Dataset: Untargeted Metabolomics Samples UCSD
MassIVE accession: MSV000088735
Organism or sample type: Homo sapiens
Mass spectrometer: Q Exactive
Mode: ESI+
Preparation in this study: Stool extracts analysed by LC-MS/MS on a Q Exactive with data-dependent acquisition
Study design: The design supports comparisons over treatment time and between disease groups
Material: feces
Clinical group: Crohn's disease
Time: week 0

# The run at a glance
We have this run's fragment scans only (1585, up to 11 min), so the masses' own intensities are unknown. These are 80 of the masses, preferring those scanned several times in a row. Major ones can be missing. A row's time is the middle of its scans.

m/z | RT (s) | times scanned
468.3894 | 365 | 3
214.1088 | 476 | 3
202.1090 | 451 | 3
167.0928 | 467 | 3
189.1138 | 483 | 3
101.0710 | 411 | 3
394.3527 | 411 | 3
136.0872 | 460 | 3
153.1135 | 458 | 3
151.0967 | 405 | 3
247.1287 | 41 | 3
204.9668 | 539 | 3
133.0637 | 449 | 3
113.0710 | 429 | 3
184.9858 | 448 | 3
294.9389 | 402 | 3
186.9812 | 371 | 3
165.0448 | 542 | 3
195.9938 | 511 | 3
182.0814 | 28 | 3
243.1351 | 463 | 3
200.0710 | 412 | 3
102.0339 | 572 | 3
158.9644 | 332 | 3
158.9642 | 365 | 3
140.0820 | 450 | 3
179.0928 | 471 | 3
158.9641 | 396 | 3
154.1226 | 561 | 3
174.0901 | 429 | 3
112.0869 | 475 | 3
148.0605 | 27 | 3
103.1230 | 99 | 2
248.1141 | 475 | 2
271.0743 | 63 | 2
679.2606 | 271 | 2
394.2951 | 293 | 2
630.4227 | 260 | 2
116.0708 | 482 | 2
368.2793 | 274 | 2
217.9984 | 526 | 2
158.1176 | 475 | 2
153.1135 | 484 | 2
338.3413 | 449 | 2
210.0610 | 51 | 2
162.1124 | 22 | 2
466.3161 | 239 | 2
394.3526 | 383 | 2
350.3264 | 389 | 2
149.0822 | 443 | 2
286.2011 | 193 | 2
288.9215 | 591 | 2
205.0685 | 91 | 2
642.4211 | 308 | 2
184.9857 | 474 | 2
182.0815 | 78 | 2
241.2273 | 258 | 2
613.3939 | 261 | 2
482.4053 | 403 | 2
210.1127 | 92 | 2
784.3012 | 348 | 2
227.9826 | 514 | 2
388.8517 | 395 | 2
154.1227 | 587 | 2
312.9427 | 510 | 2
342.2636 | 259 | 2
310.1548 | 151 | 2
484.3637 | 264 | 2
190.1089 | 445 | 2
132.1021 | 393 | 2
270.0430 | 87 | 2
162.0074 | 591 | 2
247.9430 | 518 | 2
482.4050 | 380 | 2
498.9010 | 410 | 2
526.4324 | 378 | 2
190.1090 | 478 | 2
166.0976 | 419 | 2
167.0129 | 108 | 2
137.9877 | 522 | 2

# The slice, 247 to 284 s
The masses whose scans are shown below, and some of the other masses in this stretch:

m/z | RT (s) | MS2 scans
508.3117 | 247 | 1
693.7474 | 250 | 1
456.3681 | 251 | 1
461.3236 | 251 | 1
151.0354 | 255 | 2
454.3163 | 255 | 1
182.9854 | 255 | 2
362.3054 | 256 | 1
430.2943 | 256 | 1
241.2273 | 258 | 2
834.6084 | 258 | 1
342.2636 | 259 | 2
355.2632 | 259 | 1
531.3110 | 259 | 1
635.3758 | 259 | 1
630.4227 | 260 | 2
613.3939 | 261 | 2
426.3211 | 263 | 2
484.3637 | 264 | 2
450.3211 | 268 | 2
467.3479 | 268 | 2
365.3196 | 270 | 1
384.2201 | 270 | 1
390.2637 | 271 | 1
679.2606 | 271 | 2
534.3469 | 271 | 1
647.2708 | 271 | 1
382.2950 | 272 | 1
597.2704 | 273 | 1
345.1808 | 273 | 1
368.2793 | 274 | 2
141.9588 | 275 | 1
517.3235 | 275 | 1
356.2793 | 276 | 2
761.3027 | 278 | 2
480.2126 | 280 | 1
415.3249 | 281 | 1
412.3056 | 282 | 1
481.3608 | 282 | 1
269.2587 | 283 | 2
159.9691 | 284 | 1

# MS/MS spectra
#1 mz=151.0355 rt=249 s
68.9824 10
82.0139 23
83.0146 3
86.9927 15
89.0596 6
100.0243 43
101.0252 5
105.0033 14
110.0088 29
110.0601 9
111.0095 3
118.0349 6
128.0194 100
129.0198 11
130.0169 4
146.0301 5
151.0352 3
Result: Probably not a sample metabolite as such: magnesium adduct ion, MgC5H7N2O2+. Estimated probability 0.79.

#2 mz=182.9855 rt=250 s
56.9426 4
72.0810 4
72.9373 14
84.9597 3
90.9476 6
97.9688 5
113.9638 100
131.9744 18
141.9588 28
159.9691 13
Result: Likely inorganic or metal-containing ion. Estimated probability 0.80.

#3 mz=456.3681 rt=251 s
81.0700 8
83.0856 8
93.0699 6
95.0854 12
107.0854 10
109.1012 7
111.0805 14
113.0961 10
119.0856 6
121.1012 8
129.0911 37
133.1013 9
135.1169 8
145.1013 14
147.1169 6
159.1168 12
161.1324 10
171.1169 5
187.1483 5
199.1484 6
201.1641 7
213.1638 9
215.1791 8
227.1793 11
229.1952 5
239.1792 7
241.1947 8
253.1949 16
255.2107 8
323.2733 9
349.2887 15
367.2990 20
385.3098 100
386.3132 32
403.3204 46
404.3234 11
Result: Tentatively CC(O)C(O)CCC(C)C1CCC2C3C(O)CC4CC(O)CCC4(C)C3CC(O)C12C or a related isomer (C26H46O5, [M+NH4]+). Estimated probability 0.52.
Possible structures for C26H46O5 [M+NH4]+ (probability): CC(O)C(O)CCC(C)C1CCC2C3C(O)CC4CC(O)CCC4(C)C3CC(O)C12C 22%; CC(CCC(O)CCO)C1CCC2C3C(O)CC4CC(O)CCC4(C)C3CC(O)C12C 13%; none of these 65%
Assigned peaks: 403.3204 C26H43O3+ loss of 2 H2O + NH3; 385.3098 C26H41O2+; 367.2990 C26H39O+; 323.2733 C24H35+; 241.1947 C18H25+; 239.1792 C18H23+; 229.1952 C17H25+; 227.1793 C17H23+; 215.1791 C16H23+; 213.1638 C16H21+; 201.1641 C15H21+; 199.1484 C15H19+; 187.1483 C14H19+; 171.1169 C13H15+; 161.1324 C12H17+; 159.1168 C12H15+; 147.1169 C11H15+; 145.1013 C11H13+; 135.1169 C10H15+; 133.1013 C10H13+; 129.0911 C7H13O2+; 121.1012 C9H13+; 119.0856 C9H11+; 113.0961 C7H13O+; 111.0805 C7H11O+; 109.1012 C8H13+; 107.0854 C8H11+; 95.0854 C7H11+; 93.0699 C7H9+; 83.0856 C6H11+; 81.0700 C6H9+

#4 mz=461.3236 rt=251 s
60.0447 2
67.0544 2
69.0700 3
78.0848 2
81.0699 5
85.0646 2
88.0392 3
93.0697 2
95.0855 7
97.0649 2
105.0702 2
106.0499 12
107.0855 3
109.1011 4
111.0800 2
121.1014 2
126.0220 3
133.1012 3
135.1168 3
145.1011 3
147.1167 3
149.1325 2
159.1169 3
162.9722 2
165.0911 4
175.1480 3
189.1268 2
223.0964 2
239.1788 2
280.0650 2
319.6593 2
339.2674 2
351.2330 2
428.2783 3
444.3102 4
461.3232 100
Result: Comes out with scan 3, and the two masses fit one molecule, C26H46O5, as [M+NH4]+ there and [M+Na]+ here. So this ion is probably C26H46NaO5+.
Assigned peaks: 461.3232 C26H46NaO5+ precursor; 339.2674 C24H35O+; 239.1788 C18H23+; 223.0964 C12H15O4+; 189.1268 C13H17O+; 175.1480 C13H19+; 165.0911 C10H13O2+; 159.1169 C12H15+; 149.1325 C11H17+; 147.1167 C11H15+; 145.1011 C11H13+; 135.1168 C10H15+; 133.1012 C10H13+; 121.1014 C9H13+; 111.0800 C7H11O+; 109.1011 C8H13+; 107.0855 C8H11+; 105.0702 C8H9+; 97.0649 C6H9O+; 95.0855 C7H11+; 93.0697 C7H9+; 85.0646 C5H9O+; 81.0699 C6H9+; 69.0700 C5H9+; 67.0544 C5H7+

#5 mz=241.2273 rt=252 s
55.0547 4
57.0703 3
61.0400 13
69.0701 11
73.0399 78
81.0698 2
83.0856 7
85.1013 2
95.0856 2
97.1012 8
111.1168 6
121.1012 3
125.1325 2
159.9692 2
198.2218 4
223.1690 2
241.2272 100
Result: Likely formula C14H28N2O ([M+H]+, ion C14H29N2O+). Estimated probability 0.88.
Possible structures for C14H28N2O [M+H]+ (probability): 4-undecylimidazolidin-2-one, CCCCCCCCCCCC1CNC(=O)N1 8%; 5,5-dipentyl-1,3-diazinan-2-one, CCCCCC1(CCCCC)CNC(=O)NC1 7%; 4,5,6-tri(propan-2-yl)-1,3-diazepan-2-one, CC(C)C1CNC(=O)NC(C(C)C)C1C(C)C 4%; CCCCCC1(CCCCC)CCNC(=O)N1 (in silico) 3%; none of these 78%
Assigned peaks: 241.2272 C14H29N2O+ precursor; 198.2218 C13H28N+ loss of HNCO; 111.1168 C8H15+ loss of C6H14N2O; 97.1012 C7H13+ loss of C7H16N2O; 83.0856 C6H11+ loss of C8H18N2O; 73.0399 C2H5N2O+ loss of C12H24; 69.0701 C5H9+ loss of C9H20N2O; 55.0547 C4H7+ loss of C10H22N2O

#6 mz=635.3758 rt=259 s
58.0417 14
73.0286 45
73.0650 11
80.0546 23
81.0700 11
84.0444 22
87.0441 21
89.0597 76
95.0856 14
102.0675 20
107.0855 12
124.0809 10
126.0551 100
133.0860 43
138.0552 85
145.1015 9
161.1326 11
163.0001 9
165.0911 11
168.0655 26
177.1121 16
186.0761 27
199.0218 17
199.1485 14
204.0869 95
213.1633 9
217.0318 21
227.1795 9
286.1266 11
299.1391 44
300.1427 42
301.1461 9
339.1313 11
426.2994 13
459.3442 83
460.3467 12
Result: The ion is C33H56NaO10+. Another ion of the same compound would help confirm this.

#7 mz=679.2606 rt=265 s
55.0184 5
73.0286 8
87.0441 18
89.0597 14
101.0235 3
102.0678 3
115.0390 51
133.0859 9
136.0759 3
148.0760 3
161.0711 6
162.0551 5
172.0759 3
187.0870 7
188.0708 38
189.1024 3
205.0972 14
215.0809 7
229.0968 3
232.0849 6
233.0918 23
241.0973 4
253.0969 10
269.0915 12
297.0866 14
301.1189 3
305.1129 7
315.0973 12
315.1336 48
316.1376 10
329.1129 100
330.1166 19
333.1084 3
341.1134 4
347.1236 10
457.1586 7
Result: Fragments with one fitting formula: 133.0859 C6H13O3+, 115.0390 C5H7O3+, 89.0597 C4H9O2+, 87.0441 C4H7O2+, 73.0286 C3H5O2+. Formula candidates: C34H39N4O11+, score 0.09. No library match.

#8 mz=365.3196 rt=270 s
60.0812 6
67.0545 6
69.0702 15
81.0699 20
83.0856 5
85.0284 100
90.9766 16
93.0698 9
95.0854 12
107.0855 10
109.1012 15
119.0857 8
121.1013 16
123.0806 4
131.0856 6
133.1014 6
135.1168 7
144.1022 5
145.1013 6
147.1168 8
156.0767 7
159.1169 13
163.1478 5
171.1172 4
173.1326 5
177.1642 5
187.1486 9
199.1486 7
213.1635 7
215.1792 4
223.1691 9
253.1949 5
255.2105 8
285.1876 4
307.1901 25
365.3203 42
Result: Fragments with one fitting formula: 159.1169 C12H15+, 156.0767 C6H10N3O2+, 147.1168 C11H15+, 145.1013 C11H13+, 144.1022 C7H14NO2+, 135.1168 C10H15+, 133.1014 C10H13+, 131.0856 C10H11+, 121.1013 C9H13+, 119.0857 C9H11+, 109.1012 C8H13+, 107.0855 C8H11+, 95.0854 C7H11+, 93.0698 C7H9+, 85.0284 C4H5O2+, 81.0699 C6H9+, 69.0702 C5H9+, 67.0545 C5H7+, 60.0812 C3H10N+. Commonly read as 85.0284 (the acylcarnitine marker), though other structures fit. No formula scored well. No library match.

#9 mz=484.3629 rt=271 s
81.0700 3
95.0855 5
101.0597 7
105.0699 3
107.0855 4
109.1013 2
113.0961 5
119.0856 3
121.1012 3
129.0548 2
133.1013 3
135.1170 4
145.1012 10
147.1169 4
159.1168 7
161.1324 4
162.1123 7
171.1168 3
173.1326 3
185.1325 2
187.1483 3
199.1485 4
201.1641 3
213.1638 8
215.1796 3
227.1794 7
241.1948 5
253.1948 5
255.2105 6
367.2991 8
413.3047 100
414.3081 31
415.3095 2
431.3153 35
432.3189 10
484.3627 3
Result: Likely formula C27H46O6 ([M+NH4]+, ion C27H50NO6+). Estimated probability 0.98.
Possible structures for C27H46O6 [M+NH4]+ (probability): CC(CCC(O)C(C)C(=O)O)C1CCC2C3C(O)CC4CC(O)CCC4(C)C3CC(O)C12C 13%; CC(CCCC(C)(O)C(=O)O)C1CCC2C3C(O)CC4CC(O)CCC4(C)C3CC(O)C12C 11%; CC(CCC(O)C(C)C(=O)O)C1C(O)CC2C3C(O)CC4CC(O)CCC4(C)C3CCC21C 3%; none of these 73%
Assigned peaks: 484.3627 C27H50NO6+ precursor; 431.3153 C27H43O4+ loss of 2 H2O + NH3; 413.3047 C27H41O3+; 367.2991 C26H39O+; 255.2105 C19H27+; 253.1948 C19H25+; 241.1948 C18H25+; 227.1794 C17H23+; 213.1638 C16H21+; 199.1485 C15H19+; 162.1123 C7H16NO3+; 161.1324 C12H17+; 159.1168 C12H15+; 145.1012 C11H13+; 113.0961 C7H13O+; 101.0597 C5H9O2+; 95.0855 C7H11+

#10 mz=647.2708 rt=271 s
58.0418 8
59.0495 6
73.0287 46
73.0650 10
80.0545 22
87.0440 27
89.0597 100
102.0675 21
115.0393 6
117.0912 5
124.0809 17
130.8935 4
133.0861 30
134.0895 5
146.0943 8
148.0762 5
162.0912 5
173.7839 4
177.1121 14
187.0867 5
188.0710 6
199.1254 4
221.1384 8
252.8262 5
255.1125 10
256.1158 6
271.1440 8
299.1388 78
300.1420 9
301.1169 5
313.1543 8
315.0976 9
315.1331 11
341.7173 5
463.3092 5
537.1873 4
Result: Fragments with one fitting formula: 133.0861 C6H13O3+, 117.0912 C6H13O2+, 115.0393 C5H7O3+, 89.0597 C4H9O2+, 87.0440 C4H7O2+, 73.0650 C4H9O+, 73.0287 C3H5O2+, 59.0495 C3H7O+. Commonly read as 133.0861 (polyethylene glycol unit), 89.0597 (polyethylene glycol unit), though other structures fit. No formula scored well. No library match.

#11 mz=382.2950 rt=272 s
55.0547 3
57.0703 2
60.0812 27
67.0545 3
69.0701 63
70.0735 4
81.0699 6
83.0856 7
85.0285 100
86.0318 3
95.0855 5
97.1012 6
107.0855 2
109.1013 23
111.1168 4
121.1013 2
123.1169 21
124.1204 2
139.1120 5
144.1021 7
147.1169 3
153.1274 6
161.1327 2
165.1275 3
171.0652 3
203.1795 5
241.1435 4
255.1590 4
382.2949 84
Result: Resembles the [M+H]+ spectrum of CAR 18:2 (m/z 424.3421); the precursor differs by -C3H6. Likely C22H39NO4, observed as [M+H]+. Most simply C3H6 fewer (shorter chain), position undetermined. The formula is firmer than the structure.
Assigned peaks: 382.2949 C22H40NO4+ precursor; 203.1795 C15H23+ loss of C7H17NO4; 161.1327 C12H17+; 147.1169 C11H15+; 144.1021 C7H14NO2+; 123.1169 C9H15+; 121.1013 C9H13+; 111.1168 C8H15+; 109.1013 C8H13+; 97.1012 C7H13+; 95.0855 C7H11+; 85.0285 C4H5O2+; 83.0856 C6H11+; 81.0699 C6H9+; 69.0701 C5H9+; 67.0545 C5H7+; 60.0812 C3H10N+; 57.0703 C4H9+; 55.0547 C4H7+

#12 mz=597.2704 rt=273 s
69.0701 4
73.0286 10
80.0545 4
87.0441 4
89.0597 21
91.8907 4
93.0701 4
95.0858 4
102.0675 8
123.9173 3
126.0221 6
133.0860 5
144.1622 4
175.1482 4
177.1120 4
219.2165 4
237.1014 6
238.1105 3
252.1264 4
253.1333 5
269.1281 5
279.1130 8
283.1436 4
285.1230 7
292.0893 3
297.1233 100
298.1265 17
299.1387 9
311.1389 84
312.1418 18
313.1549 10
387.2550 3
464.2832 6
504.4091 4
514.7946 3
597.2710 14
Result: Likely formula C34H36N4O6 ([M+H]+, ion C34H37N4O6+). Estimated probability 0.83. Likely class: Tetrapyrroles and derivatives.
Assigned peaks: 597.2710 C34H37N4O6+ precursor; 313.1549 C18H21N2O3+; 311.1389 C18H19N2O3+; 299.1387 C17H19N2O3+; 297.1233 C17H17N2O3+; 285.1230 C16H17N2O3+; 283.1436 C17H19N2O2+; 279.1130 C17H15N2O2+; 269.1281 C16H17N2O2+; 253.1333 C16H17N2O+; 237.1014 C15H13N2O+; 175.1482 C13H19+; 73.0286 C3H5O2+

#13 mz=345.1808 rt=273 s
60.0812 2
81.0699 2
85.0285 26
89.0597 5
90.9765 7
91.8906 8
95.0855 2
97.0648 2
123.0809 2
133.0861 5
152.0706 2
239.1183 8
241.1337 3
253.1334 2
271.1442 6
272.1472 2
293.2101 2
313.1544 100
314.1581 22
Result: Likely formula C19H24N2O4 ([M+H]+, ion C19H25N2O4+). Estimated probability 0.86.
Assigned peaks: 313.1544 C18H21N2O3+ loss of CH4O; 271.1442 C16H19N2O2+ loss of C3H6O2; 239.1183 C15H15N2O+ loss of C4H10O3; 85.0285 C4H5O2+

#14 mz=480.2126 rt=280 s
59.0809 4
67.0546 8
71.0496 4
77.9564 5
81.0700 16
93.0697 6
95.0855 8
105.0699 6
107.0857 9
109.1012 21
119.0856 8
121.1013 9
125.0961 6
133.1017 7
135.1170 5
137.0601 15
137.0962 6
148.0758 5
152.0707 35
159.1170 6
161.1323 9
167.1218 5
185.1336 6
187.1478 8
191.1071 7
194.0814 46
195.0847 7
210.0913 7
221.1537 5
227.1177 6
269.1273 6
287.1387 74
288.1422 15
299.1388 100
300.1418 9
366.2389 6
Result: Likely formula C26H29N3O6 ([M+H]+, ion C26H30N3O6+). Estimated probability 0.88.
Possible structures for C26H29N3O6 [M+H]+ (probability): C=CC1=C(C)C(=Cc2[nH]c(Cc3[nH]c(C=O)c(C)c3CCC(=O)O)c(CCC(=O)O)c2C)NC1=O 21%; C=CC1=C(C)C(=O)NC1=Cc1[nH]c(Cc2[nH]c(C=O)c(C)c2CCC(=O)O)c(CCC(=O)O)c1C 18%; none of these 61%
Assigned peaks: 299.1388 C17H19N2O3+ loss of C9H11NO3; 287.1387 C16H19N2O3+ loss of C10H11NO3; 227.1177 C14H15N2O+; 221.1537 C14H21O2+; 210.0913 C14H12NO+; 194.0814 C10H12NO3+; 191.1071 C12H15O2+; 187.1478 C14H19+; 185.1336 C14H17+; 161.1323 C12H17+; 159.1170 C12H15+; 152.0707 C8H10NO2+; 148.0758 C9H10NO+; 137.0962 C9H13O+; 137.0601 C8H9O2+; 135.1170 C10H15+; 133.1017 C10H13+; 125.0961 C8H13O+; 121.1013 C9H13+; 119.0856 C9H11+; 109.1012 C8H13+; 107.0857 C8H11+; 105.0699 C8H9+; 95.0855 C7H11+; 93.0697 C7H9+; 81.0700 C6H9+; 71.0496 C4H7O+; 67.0546 C5H7+

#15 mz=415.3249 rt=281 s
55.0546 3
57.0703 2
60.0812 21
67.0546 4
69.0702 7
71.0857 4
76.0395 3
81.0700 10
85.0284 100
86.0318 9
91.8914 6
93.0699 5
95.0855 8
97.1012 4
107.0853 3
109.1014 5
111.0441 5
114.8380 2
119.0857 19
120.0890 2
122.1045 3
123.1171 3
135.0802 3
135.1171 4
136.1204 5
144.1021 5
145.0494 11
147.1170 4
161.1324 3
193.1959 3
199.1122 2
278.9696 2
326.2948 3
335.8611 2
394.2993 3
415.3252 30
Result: Fragments with one fitting formula: 144.1021 C7H14NO2+, 119.0857 C9H11+, 111.0441 C6H7O2+, 109.1014 C8H13+, 95.0855 C7H11+, 85.0284 C4H5O2+, 81.0700 C6H9+, 69.0702 C5H9+, 60.0812 C3H10N+. Commonly read as 85.0284 (the acylcarnitine marker), though other structures fit. No formula scored well. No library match.

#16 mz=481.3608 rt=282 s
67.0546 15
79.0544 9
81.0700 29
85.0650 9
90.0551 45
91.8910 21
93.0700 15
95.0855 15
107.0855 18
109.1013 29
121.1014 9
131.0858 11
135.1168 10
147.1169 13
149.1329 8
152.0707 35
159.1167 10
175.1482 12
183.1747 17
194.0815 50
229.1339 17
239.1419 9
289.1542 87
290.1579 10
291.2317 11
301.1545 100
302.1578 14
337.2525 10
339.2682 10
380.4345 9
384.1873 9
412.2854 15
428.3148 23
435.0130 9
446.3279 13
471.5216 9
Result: Fragments with one fitting formula: 159.1167 C12H15+, 152.0707 C8H10NO2+, 149.1329 C11H17+, 147.1169 C11H15+, 135.1168 C10H15+, 131.0858 C10H11+, 121.1014 C9H13+, 109.1013 C8H13+, 107.0855 C8H11+, 95.0855 C7H11+, 93.0700 C7H9+, 90.0551 C3H8NO2+, 85.0650 C5H9O+, 81.0700 C6H9+, 79.0544 C6H7+, 67.0546 C5H7+. No formula scored well. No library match.

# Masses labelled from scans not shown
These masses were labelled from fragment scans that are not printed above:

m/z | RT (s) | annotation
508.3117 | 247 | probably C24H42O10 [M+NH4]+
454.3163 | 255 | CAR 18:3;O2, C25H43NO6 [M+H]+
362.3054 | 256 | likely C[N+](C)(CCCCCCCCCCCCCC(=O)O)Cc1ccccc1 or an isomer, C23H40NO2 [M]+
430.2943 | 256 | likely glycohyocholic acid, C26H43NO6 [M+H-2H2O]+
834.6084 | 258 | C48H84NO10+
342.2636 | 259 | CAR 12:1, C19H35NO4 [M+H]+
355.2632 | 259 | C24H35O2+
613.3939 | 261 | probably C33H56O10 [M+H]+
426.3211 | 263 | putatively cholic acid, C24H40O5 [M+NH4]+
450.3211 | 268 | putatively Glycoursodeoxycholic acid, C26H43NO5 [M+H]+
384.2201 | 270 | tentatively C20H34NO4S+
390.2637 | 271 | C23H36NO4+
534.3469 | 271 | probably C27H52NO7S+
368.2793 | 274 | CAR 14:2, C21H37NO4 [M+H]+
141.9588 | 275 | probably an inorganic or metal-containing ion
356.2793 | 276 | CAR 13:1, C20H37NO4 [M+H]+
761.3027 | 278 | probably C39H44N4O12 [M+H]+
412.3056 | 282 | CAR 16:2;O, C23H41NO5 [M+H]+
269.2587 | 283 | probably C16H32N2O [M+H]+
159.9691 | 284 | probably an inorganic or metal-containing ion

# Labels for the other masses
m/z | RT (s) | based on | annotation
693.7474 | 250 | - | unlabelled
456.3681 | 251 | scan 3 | tentatively CC(O)C(O)CCC(C)C1CCC2C3C(O)CC4CC(O)CCC4(C)C3CC(O)C12C or an isomer, C26H46O5 [M+NH4]+
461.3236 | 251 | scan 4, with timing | probably [M+Na]+ of the molecule that gives 456.3681 (C26H46O5)
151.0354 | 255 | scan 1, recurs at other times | probably a magnesium adduct ion (perhaps background, or a peak's tail)
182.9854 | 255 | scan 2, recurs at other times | probably an inorganic or metal-containing ion (perhaps background, or a peak's tail)
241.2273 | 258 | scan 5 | probably C14H28N2O [M+H]+
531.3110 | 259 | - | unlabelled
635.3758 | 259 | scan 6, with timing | probably [M+Na]+ of the molecule that gives 613.3939 (C33H56O10)
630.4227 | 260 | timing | probably [M+NH4]+ of the molecule that gives 613.3939 (C33H56O10)
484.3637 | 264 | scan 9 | probably C27H46O6 [M+NH4]+
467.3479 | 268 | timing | probably [M+NH4]+ of the molecule that gives 450.3211 (putatively Glycoursodeoxycholic acid)
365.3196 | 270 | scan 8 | unlabelled
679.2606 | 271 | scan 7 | unlabelled
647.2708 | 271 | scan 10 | unlabelled
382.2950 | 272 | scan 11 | probably C22H39NO4 [M+H]+
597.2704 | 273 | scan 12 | probably C34H36N4O6 [M+H]+
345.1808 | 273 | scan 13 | probably C19H24N2O4 [M+H]+
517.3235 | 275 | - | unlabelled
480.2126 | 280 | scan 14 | probably C26H29N3O6 [M+H]+
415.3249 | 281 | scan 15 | unlabelled
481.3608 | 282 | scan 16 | unlabelled

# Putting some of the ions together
- At 251 s, 2 masses probably come from one molecule, tentatively CC(O)C(O)CCC(C)C1CCC2C3C(O)CC4CC(O)CCC4(C)C3CC(O)C12C or an isomer (C26H46O5): 456.3681 [M+NH4]+ and 461.3236 [M+Na]+.
- At 261 s, 3 masses probably come from one molecule, C33H56O10: 613.3939 [M+H]+, 635.3758 [M+Na]+ and 630.4227 [M+NH4]+.
- At 268 s, 2 masses probably come from one molecule, putatively Glycoursodeoxycholic acid (C26H43NO5): 450.3211 [M+H]+ and 467.3479 [M+NH4]+.